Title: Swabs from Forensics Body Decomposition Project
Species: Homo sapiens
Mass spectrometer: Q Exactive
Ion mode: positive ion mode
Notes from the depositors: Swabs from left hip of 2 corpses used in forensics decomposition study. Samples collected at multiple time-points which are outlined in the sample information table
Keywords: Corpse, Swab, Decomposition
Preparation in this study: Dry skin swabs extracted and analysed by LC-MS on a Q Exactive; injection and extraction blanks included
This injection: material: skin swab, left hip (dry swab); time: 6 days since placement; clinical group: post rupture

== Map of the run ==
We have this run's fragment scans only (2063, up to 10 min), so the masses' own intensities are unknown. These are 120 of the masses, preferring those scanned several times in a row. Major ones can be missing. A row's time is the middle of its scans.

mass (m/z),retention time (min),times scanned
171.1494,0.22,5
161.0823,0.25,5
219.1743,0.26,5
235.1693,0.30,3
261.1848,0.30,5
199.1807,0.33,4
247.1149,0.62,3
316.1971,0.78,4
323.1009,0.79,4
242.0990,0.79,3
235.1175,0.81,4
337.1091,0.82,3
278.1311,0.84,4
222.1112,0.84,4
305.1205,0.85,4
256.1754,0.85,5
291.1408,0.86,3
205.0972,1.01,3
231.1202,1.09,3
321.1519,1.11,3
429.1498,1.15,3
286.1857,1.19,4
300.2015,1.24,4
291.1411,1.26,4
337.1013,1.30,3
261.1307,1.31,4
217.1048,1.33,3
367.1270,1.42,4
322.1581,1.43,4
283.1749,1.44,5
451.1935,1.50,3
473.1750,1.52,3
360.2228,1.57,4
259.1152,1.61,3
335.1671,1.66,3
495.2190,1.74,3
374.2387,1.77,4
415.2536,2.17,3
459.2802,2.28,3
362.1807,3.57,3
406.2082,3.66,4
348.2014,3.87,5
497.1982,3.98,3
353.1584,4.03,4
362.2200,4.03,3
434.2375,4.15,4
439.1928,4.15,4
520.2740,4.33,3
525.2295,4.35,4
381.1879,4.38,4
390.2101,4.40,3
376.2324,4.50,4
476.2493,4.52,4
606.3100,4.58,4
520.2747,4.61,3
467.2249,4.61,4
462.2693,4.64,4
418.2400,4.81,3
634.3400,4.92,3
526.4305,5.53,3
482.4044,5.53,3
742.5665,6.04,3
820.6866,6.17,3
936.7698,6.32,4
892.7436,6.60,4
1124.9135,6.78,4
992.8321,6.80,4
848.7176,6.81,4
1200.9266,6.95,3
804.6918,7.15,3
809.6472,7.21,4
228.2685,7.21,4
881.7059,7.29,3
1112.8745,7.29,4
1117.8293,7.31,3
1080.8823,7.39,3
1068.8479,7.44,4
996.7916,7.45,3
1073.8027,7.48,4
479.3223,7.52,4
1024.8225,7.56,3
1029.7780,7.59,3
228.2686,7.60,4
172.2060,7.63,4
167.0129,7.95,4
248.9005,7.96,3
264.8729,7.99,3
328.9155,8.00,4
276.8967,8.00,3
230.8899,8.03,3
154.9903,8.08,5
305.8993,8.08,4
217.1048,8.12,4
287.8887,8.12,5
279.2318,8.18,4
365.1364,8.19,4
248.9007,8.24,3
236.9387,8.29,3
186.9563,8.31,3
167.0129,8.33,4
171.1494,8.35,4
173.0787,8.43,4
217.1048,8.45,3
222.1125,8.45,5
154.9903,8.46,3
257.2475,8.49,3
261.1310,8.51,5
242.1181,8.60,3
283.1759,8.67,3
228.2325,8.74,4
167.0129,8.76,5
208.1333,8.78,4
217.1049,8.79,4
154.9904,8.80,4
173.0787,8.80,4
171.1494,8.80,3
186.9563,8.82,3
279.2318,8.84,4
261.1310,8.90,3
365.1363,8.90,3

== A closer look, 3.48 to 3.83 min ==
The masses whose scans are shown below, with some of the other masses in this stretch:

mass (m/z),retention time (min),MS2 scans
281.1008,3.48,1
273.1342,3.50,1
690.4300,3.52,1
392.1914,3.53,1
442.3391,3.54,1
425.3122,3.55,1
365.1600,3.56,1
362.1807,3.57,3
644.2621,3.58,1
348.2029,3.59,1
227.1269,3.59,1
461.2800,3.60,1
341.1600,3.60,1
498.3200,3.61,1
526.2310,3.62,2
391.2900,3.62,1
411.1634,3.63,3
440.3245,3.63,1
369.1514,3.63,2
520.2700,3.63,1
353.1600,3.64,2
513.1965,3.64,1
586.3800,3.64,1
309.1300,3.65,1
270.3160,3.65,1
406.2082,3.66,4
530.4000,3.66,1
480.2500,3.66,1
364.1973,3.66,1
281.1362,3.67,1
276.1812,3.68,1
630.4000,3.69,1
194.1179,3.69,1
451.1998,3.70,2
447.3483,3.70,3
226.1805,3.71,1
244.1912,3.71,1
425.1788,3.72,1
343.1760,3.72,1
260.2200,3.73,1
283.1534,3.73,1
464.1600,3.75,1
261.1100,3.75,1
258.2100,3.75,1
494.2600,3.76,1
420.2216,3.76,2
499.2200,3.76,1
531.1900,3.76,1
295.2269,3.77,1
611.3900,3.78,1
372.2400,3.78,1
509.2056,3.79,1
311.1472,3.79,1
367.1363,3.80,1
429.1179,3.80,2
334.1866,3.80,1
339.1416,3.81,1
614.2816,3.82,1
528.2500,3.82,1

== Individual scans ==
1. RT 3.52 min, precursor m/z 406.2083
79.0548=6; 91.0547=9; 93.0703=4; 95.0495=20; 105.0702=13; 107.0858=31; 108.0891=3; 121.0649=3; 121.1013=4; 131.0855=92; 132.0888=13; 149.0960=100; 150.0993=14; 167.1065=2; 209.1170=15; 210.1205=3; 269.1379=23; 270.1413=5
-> C18H32NO9+; most likely C18H28O9 as [M+NH4]+. No structure assigned.
Candidates for C18H28O9 [M+NH4]+, with the chance of each: CC(=O)OCC(OC(C)=O)C1(C)CCC(C(C)(COC(C)=O)OC(C)=O)O1 0.11; none of these 0.89
Fragment ions: 79.0548 C6H7+; 91.0547 C7H7+; 95.0495 C6H7O+; 105.0702 C8H9+; 107.0858 C8H11+; 121.1013 C9H13+; 131.0855 C10H11+; 149.0960 C10H13O+; 209.1170 C12H17O3+; 269.1379 C14H21O5+

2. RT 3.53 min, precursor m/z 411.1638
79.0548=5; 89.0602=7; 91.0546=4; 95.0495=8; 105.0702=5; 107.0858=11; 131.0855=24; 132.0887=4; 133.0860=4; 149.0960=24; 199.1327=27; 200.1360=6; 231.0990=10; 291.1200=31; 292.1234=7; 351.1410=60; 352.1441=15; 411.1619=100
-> Appears at about the same time as scan 1, and the two masses fit one molecule, C18H28O9, as [M+NH4]+ there and [M+Na]+ here. That would make the ion C18H28NaO9+.
Candidates for C18H28O9 [M+Na]+, with the chance of each: CC(=O)OCC(OC(C)=O)C1(C)CCC(C(C)(COC(C)=O)OC(C)=O)O1 0.09; CC(=O)OCC(C)C(OC(C)=O)C1OC(OC(C)=O)CC(OC(C)=O)C1C 0.03; none of these 0.88
Fragment ions: 79.0548 C6H7+; 89.0602 C4H9O2+; 91.0546 C7H7+; 95.0495 C6H7O+; 105.0702 C8H9+; 107.0858 C8H11+; 131.0855 C10H11+; 149.0960 C10H13O+; 231.0990 C12H16NaO3+; 351.1410 C16H24NaO7+ loss of C2H4O2; 411.1619 precursor

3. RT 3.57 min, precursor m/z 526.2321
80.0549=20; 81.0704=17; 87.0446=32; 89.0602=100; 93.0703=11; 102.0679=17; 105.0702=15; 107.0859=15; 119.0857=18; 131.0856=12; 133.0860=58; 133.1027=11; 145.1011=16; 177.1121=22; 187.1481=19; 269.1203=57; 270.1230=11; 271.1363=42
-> Low-mass fragments fit 89.0602 C4H9O2+, 87.0446 C4H7O2+, 81.0704 C6H9+. No formula scored well. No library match.

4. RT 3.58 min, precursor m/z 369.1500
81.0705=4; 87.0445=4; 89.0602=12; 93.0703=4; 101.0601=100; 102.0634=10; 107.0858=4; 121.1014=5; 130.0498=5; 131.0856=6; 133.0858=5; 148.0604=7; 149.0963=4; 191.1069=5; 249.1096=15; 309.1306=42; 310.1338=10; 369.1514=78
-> C16H26NaO8+; most likely C16H26O8 as [M+Na]+. No structure assigned.
Fragment ions: 89.0602 C4H9O2+; 93.0703 C7H9+; 101.0601 C5H9O2+; 107.0858 C8H11+; 121.1014 C9H13+; 131.0856 C10H11+; 191.1069 C12H15O2+; 249.1096 C12H18NaO4+; 309.1306 C14H22NaO6+ loss of C2H4O2; 369.1514 precursor

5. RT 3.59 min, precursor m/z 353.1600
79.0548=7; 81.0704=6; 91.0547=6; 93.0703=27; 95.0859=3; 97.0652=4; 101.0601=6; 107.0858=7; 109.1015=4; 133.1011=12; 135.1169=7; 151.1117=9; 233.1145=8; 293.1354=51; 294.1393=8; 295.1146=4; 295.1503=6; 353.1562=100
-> C16H26NaO7+; most likely C16H26O7 as [M+Na]+. No structure assigned.
Fragment ions: 79.0548 C6H7+; 81.0704 C6H9+; 91.0547 C7H7+; 93.0703 C7H9+; 95.0859 C7H11+; 97.0652 C6H9O+; 101.0601 C5H9O2+; 107.0858 C8H11+; 109.1015 C8H13+; 135.1169 C10H15+; 151.1117 C10H15O+; 233.1145 C12H18NaO3+; 293.1354 C14H22NaO5+ loss of C2H4O2; 295.1146 C13H20NaO6+ loss of C3H6O; 295.1503 C14H24NaO5+ loss of C2H2O2; 353.1562 precursor

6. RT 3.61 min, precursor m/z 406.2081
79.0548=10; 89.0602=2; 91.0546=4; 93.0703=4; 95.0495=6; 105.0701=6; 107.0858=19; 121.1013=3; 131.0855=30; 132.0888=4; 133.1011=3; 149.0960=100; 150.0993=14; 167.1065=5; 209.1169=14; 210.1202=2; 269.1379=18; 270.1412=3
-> C18H32NO9+; most likely C18H28O9 as [M+NH4]+. No structure assigned.
Candidates for C18H28O9 [M+NH4]+, with the chance of each: CC(=O)OCC(OC(C)=O)C1(C)CCC(C(C)(COC(C)=O)OC(C)=O)O1 0.11; none of these 0.89
Fragment ions: 79.0548 C6H7+; 91.0546 C7H7+; 95.0495 C6H7O+; 105.0701 C8H9+; 107.0858 C8H11+; 131.0855 C10H11+; 149.0960 C10H13O+; 167.1065 C10H15O2+; 209.1169 C12H17O3+; 269.1379 C14H21O5+

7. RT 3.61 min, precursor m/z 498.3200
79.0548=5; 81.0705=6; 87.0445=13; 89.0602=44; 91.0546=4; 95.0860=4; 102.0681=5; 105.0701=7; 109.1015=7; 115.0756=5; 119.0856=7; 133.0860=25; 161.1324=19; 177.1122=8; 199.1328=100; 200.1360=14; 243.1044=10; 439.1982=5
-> Tentative composition C23H49NO8P+. This spectrum alone may not be enough to confirm it.
Fragment ions: 79.0548 C6H7+; 81.0705 C6H9+; 87.0445 C4H7O2+; 89.0602 C4H9O2+; 91.0546 C7H7+; 95.0860 C7H11+; 105.0701 C8H9+; 109.1015 C8H13+; 115.0756 C6H11O2+; 119.0856 C9H11+; 161.1324 C12H17+; 199.1328 C11H19O3+

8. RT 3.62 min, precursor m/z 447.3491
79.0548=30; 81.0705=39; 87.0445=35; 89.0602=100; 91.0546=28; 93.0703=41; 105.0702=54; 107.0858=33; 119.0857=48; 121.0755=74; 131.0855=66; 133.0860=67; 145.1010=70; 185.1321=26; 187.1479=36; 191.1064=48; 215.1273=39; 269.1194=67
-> Low-mass fragments fit 89.0602 C4H9O2+, 87.0445 C4H7O2+, 81.0705 C6H9+, 79.0548 C6H7+. No formula scored well. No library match.

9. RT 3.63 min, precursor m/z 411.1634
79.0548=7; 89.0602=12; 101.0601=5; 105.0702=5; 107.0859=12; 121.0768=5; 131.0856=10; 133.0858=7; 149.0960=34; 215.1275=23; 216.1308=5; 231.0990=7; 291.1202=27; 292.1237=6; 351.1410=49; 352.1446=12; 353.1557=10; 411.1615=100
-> Comes out with scan 1, and the two masses fit one molecule, C18H28O9, as [M+NH4]+ there and [M+Na]+ here. The ion is then C18H28NaO9+.
Fragment ions: 79.0548 C6H7+; 89.0602 C4H9O2+; 101.0601 C5H9O2+; 105.0702 C8H9+; 107.0859 C8H11+; 131.0856 C10H11+; 149.0960 C10H13O+; 231.0990 C12H16NaO3+; 351.1410 C16H24NaO7+ loss of C2H4O2; 353.1557 C16H26NaO7+ loss of C2H2O2; 411.1615 precursor

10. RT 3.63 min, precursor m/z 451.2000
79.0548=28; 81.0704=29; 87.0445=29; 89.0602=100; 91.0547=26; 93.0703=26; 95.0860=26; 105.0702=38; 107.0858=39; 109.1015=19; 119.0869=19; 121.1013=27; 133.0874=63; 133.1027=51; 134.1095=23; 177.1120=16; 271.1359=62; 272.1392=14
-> Tentative composition C20H35O9S+.
Fragment ions: 79.0548 C6H7+; 81.0704 C6H9+; 87.0445 C4H7O2+; 89.0602 C4H9O2+; 91.0547 C7H7+; 93.0703 C7H9+; 95.0860 C7H11+; 105.0702 C8H9+; 107.0858 C8H11+; 109.1015 C8H13+; 119.0869 C9H11+; 121.1013 C9H13+; 271.1359 C14H23O3S+

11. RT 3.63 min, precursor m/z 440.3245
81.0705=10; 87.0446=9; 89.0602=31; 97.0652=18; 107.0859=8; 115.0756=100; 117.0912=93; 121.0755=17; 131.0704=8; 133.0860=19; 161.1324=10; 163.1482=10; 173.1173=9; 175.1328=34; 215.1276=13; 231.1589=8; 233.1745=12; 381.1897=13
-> Low-mass fragments fit 89.0602 C4H9O2+, 87.0446 C4H7O2+, 81.0705 C6H9+. No formula scored well. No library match.

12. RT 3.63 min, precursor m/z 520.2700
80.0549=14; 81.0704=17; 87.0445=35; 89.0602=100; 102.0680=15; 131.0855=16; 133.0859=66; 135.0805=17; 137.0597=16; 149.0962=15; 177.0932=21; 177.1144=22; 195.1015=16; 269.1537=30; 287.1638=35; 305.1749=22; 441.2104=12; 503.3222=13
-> Ion formula C24H42NO11+; adduct and structure open.
Fragment ions: 81.0704 C6H9+; 87.0445 C4H7O2+; 89.0602 C4H9O2+; 131.0855 C10H11+; 135.0805 C9H11O+; 137.0597 C8H9O2+; 149.0962 C10H13O+; 177.0932 C11H13O2+; 195.1015 C11H15O3+; 269.1537 C18H21O2+; 441.2104 C22H33O9+

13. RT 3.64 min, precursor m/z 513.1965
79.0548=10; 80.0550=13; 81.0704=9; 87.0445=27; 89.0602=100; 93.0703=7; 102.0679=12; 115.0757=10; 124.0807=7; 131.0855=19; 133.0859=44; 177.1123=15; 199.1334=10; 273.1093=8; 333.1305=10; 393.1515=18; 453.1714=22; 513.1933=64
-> Losses from the precursor: C6H12O6 to 333.1305. Low-mass fragments fit 89.0602 C4H9O2+, 87.0445 C4H7O2+, 81.0704 C6H9+, 79.0548 C6H7+. Ranked ion formulas (unconfirmed): C24H33O12+, score 0.34. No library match.

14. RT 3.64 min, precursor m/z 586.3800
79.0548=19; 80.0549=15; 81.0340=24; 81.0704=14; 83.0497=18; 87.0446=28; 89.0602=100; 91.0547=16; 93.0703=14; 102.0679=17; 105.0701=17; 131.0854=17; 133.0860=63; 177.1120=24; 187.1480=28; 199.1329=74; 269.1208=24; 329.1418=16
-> Low-mass fragments fit 89.0602 C4H9O2+, 87.0446 C4H7O2+, 81.0704 C6H9+, 79.0548 C6H7+. No formula scored well. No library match.

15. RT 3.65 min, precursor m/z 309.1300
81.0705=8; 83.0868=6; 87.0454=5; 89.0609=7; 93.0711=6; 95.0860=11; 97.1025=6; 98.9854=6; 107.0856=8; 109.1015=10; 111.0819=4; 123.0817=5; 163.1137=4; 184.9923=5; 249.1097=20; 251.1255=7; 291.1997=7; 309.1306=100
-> Tentative composition C14H22NaO6+. This spectrum alone may not be enough to confirm it.
Fragment ions: 81.0705 C6H9+; 83.0868 C6H11+; 87.0454 C4H7O2+; 89.0609 C4H9O2+; 93.0711 C7H9+; 95.0860 C7H11+; 97.1025 C7H13+; 107.0856 C8H11+; 109.1015 C8H13+; 111.0819 C7H11O+; 123.0817 C8H11O+; 163.1137 C11H15O+; 249.1097 C12H18NaO4+ loss of C2H4O2; 309.1306 precursor

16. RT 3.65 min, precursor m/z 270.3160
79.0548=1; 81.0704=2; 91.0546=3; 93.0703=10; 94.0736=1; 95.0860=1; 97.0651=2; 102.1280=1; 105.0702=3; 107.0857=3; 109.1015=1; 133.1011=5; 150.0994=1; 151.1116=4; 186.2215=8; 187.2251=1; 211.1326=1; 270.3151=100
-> Tentative composition C18H40N+. A better scan would help confirm this.

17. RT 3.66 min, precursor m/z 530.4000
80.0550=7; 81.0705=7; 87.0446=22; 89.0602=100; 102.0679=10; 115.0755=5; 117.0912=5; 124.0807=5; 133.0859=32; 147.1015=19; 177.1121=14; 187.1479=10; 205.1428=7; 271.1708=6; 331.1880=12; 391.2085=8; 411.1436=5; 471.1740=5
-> Tentative composition C29H56NO7+. This spectrum alone may not be enough to confirm it.
Fragment ions: 81.0705 C6H9+; 87.0446 C4H7O2+; 115.0755 C6H11O2+; 117.0912 C6H13O2+; 147.1015 C7H15O3+; 187.1479 C14H19+; 205.1428 C10H21O4+; 271.1708 C18H23O2+

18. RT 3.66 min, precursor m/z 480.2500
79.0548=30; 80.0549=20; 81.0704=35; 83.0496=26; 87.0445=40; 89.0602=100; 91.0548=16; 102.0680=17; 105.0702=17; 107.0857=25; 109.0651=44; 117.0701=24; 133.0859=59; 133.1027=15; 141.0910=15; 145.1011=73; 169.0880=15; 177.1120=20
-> Low-mass fragments fit 91.0548 C7H7+, 89.0602 C4H9O2+, 87.0445 C4H7O2+, 81.0704 C6H9+, 79.0548 C6H7+. No formula scored well. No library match.

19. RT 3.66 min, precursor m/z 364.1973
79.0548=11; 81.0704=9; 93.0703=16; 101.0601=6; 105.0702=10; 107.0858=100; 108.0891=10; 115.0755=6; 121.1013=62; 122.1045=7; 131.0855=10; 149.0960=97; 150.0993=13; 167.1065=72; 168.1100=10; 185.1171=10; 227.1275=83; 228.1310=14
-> Appears at about the same time as scan 4, and together they fit one molecule, C16H26O8, as [M+Na]+ there and [M+NH4]+ here. The ion is then C16H30NO8+.
Fragment ions: 79.0548 C6H7+; 81.0704 C6H9+; 93.0703 C7H9+; 101.0601 C5H9O2+; 105.0702 C8H9+; 107.0858 C8H11+; 115.0755 C6H11O2+; 121.1013 C9H13+; 131.0855 C10H11+; 149.0960 C10H13O+; 167.1065 C10H15O2+; 185.1171 C10H17O3+; 227.1275 C12H19O4+

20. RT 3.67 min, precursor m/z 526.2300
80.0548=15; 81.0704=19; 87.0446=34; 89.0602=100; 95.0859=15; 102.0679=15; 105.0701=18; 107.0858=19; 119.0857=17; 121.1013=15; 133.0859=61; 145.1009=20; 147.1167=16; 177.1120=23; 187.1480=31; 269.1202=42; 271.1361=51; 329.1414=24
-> Low-mass fragments fit 89.0602 C4H9O2+, 87.0446 C4H7O2+, 81.0704 C6H9+. Ranked ion formulas (unconfirmed): C25H36NO11+, score 0.12. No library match.

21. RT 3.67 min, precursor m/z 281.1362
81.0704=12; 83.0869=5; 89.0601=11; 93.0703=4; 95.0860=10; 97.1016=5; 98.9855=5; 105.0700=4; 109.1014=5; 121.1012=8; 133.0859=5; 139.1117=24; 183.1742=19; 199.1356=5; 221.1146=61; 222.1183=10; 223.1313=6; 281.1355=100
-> C13H22NaO5+; most likely C13H22O5 as [M+Na]+. No structure assigned.
Fragment ions: 81.0704 C6H9+; 83.0869 C6H11+; 89.0601 C4H9O2+; 93.0703 C7H9+; 95.0860 C7H11+; 97.1016 C7H13+; 105.0700 C8H9+; 109.1014 C8H13+; 121.1012 C9H13+; 139.1117 C9H15O+; 221.1146 C11H18NaO3+ loss of C2H4O2; 281.1355 precursor

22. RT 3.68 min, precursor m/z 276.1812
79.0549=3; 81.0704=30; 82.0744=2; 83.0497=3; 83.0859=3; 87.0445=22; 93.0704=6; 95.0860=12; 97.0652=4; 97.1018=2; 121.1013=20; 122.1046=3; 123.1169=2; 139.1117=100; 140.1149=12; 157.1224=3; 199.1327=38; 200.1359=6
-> Elutes with scan 21, and together they fit one molecule, C13H22O5, as [M+Na]+ there and [M+NH4]+ here. So this ion is probably C13H26NO5+.
Fragment ions: 81.0704 C6H9+; 87.0445 C4H7O2+; 93.0704 C7H9+; 95.0860 C7H11+; 121.1013 C9H13+; 139.1117 C9H15O+; 199.1327 C11H19O3+ loss of C2H7NO2

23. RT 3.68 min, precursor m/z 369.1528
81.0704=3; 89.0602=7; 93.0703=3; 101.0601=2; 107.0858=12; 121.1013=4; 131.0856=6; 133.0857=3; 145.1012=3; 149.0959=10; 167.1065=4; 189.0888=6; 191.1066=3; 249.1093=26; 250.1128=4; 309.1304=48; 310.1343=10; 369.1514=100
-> C16H26NaO8+; most likely C16H26O8 as [M+Na]+. No structure assigned.
Fragment ions: 81.0704 C6H9+; 89.0602 C4H9O2+; 93.0703 C7H9+; 101.0601 C5H9O2+; 107.0858 C8H11+; 121.1013 C9H13+; 131.0856 C10H11+; 145.1012 C11H13+; 149.0959 C10H13O+; 189.0888 C10H14NaO2+; 249.1093 C12H18NaO4+; 309.1304 C14H22NaO6+ loss of C2H4O2; 369.1514 precursor

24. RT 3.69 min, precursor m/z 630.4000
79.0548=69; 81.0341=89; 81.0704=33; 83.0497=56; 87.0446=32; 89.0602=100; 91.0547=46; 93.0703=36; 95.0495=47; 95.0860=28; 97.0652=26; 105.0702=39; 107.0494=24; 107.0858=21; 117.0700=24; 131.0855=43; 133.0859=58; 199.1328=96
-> Low-mass fragments fit 89.0602 C4H9O2+, 87.0446 C4H7O2+, 81.0704 C6H9+, 79.0548 C6H7+. Ranked ion formulas (unconfirmed): C36H56NO8+, score 0.11. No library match.

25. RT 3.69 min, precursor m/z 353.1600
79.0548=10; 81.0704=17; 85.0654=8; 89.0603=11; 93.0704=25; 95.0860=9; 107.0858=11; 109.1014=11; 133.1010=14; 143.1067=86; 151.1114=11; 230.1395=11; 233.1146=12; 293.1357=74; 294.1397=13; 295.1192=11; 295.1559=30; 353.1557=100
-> C16H26NaO7+; most likely C16H26O7 as [M+Na]+. No structure assigned. Another ion of the same compound would help confirm this.
Fragment ions: 79.0548 C6H7+; 81.0704 C6H9+; 85.0654 C5H9O+; 89.0603 C4H9O2+; 93.0704 C7H9+; 95.0860 C7H11+; 107.0858 C8H11+; 109.1014 C8H13+; 143.1067 C8H15O2+; 233.1146 C12H18NaO3+; 293.1357 C14H22NaO5+ loss of C2H4O2; 295.1559 C16H23O5+; 353.1557 precursor

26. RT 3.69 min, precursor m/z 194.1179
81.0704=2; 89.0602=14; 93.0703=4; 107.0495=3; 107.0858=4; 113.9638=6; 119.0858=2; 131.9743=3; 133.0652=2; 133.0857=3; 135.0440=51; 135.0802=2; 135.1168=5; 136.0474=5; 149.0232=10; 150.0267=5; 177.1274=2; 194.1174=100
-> Ion formula C11H16NO2+; adduct and structure open.
Fragment ions: 81.0704 C6H9+; 93.0703 C7H9+; 107.0495 C7H7O+ loss of C4H9NO; 107.0858 C8H11+ loss of C3H5NO2; 119.0858 C9H11+ loss of C2H5NO2; 133.0652 C9H9O+ loss of C2H7NO; 135.0440 C8H7O2+ loss of C3H9N; 135.0802 C9H11O+ loss of C2H5NO; 135.1168 C10H15+ loss of CHNO2; 194.1174 precursor

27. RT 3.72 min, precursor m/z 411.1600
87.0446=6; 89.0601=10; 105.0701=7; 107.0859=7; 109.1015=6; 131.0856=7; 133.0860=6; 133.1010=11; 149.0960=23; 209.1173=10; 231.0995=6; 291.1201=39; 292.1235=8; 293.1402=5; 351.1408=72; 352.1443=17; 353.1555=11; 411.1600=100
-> This mass peaks at the same time as that of scan 1, and together they fit one molecule, C18H28O9, as [M+NH4]+ there and [M+Na]+ here. The ion is then C18H28NaO9+.
Fragment ions: 87.0446 C4H7O2+; 89.0601 C4H9O2+; 105.0701 C8H9+; 107.0859 C8H11+; 109.1015 C8H13+; 131.0856 C10H11+; 149.0960 C10H13O+; 231.0995 C12H16NaO3+; 293.1402 C16H21O5+; 351.1408 C16H24NaO7+ loss of C2H4O2; 353.1555 C16H26NaO7+ loss of C2H2O2; 411.1600 precursor

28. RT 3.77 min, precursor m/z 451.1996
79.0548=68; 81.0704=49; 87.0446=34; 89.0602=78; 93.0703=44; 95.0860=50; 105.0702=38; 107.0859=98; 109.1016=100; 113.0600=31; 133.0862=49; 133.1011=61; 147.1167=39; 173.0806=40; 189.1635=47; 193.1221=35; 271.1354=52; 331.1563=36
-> Tentative composition C20H35O9S+.
Fragment ions: 79.0548 C6H7+; 81.0704 C6H9+; 87.0446 C4H7O2+; 89.0602 C4H9O2+; 93.0703 C7H9+; 95.0860 C7H11+; 105.0702 C8H9+; 107.0859 C8H11+; 109.1016 C8H13+; 113.0600 C6H9O2+; 147.1167 C11H15+; 173.0806 C8H13O4+; 189.1635 C14H21+; 193.1221 C12H17O2+; 271.1354 C14H23O3S+

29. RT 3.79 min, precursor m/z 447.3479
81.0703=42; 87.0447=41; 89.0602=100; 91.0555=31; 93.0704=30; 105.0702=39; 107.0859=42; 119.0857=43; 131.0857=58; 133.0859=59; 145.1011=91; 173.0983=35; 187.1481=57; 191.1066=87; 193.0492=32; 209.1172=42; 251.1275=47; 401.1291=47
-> Low-mass fragments fit 93.0704 C7H9+, 89.0602 C4H9O2+, 87.0447 C4H7O2+. No formula scored well. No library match.

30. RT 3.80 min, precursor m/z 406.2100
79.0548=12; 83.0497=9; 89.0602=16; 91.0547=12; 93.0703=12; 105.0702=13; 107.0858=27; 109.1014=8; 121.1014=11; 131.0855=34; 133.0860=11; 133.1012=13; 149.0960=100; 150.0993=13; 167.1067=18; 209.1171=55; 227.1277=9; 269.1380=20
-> C18H32NO9+; most likely C18H28O9 as [M+NH4]+. No structure assigned.
Fragment ions: 79.0548 C6H7+; 83.0497 C5H7O+; 89.0602 C4H9O2+; 91.0547 C7H7+; 93.0703 C7H9+; 105.0702 C8H9+; 107.0858 C8H11+; 109.1014 C8H13+; 121.1014 C9H13+; 131.0855 C10H11+; 149.0960 C10H13O+; 167.1067 C10H15O2+; 209.1171 C12H17O3+; 227.1277 C12H19O4+; 269.1380 C14H21O5+

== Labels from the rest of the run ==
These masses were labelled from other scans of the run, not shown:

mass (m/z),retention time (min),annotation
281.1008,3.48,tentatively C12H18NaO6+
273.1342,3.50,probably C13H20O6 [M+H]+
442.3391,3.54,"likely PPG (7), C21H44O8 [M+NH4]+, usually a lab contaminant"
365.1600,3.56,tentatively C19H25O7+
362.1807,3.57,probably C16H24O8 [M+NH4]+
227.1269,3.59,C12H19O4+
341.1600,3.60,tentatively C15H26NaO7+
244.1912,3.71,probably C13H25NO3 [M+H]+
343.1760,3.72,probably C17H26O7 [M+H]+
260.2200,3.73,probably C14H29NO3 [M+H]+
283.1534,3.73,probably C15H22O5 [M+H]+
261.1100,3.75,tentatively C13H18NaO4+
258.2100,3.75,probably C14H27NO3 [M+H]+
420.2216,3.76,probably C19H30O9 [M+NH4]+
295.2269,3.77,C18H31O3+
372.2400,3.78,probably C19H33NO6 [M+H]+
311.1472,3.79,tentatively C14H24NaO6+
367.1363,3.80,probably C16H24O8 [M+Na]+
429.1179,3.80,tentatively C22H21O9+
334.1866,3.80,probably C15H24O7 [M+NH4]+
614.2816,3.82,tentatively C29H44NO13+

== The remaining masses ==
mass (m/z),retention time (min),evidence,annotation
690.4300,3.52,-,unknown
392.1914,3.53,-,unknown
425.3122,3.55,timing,"probably [M+H]+ of the molecule that gives 442.3391 (likely PPG (7)), usually a lab contaminant"
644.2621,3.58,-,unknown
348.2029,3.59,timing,probably [M+NH4]+ of the molecule that gives 353.1600 (C16H26O7)
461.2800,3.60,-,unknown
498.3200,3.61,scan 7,tentatively C23H49NO8P+
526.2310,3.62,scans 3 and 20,unknown
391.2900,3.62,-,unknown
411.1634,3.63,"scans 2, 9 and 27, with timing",probably [M+Na]+ of the molecule that gives 406.2082 (C18H28O9)
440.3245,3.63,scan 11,unknown
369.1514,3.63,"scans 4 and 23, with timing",probably [M+Na]+ of the molecule that gives 364.1973 (C16H26O8)
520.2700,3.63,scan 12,C24H42NO11+
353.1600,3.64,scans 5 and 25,probably C16H26O7 [M+Na]+
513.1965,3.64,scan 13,unknown
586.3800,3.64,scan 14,unknown
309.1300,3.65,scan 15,tentatively C14H22NaO6+
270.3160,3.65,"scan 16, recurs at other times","tentatively C18H40N+ (perhaps background, or a peak's tail)"
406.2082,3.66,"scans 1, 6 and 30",probably C18H28O9 [M+NH4]+
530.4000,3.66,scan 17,tentatively C29H56NO7+
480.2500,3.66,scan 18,unknown
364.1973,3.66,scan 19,probably C16H26O8 [M+NH4]+
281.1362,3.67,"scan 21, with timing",probably [M+Na]+ of the molecule that gives 276.1812 (C13H22O5)
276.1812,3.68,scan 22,probably C13H22O5 [M+NH4]+
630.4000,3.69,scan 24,unknown
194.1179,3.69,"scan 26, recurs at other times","C11H16NO2+ (perhaps background, or a peak's tail)"
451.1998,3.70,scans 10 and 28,tentatively C20H35O9S+
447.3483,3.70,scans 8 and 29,unknown
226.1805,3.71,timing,probably [M+H-H2O]+ of the molecule that gives 244.1912 (C13H25NO3)
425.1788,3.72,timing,probably [M+Na]+ of the molecule that gives 420.2216 (C19H30O9)
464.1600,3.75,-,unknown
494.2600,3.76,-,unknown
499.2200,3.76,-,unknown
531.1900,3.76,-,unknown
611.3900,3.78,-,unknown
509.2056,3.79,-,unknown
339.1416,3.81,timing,probably [M+Na]+ of the molecule that gives 334.1866 (C15H24O7)
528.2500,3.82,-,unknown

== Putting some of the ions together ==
- At 3.54 min, 2 masses probably come from one molecule, likely PPG (7) (C21H44O8), usually a lab contaminant: 442.3391 [M+NH4]+ and 425.3122 [M+H]+.
- At 3.64 min, 2 masses probably come from one molecule, C16H26O7: 353.1600 [M+Na]+ and 348.2029 [M+NH4]+.
- At 3.66 min, 2 masses probably come from one molecule, C18H28O9: 406.2082 [M+NH4]+ and 411.1634 [M+Na]+.
- At 3.66 min, 2 masses probably come from one molecule, C16H26O8: 364.1973 [M+NH4]+ and 369.1514 [M+Na]+.
- At 3.68 min, 2 masses probably come from one molecule, C13H22O5: 276.1812 [M+NH4]+ and 281.1362 [M+Na]+.
- At 3.71 min, 2 masses probably come from one molecule, C13H25NO3: 244.1912 [M+H]+ and 226.1805 [M+H-H2O]+.
- At 3.76 min, 2 masses probably come from one molecule, C19H30O9: 420.2216 [M+NH4]+ and 425.1788 [M+Na]+.
- At 3.80 min, 2 masses probably come from one molecule, C15H24O7: 334.1866 [M+NH4]+ and 339.1416 [M+Na]+.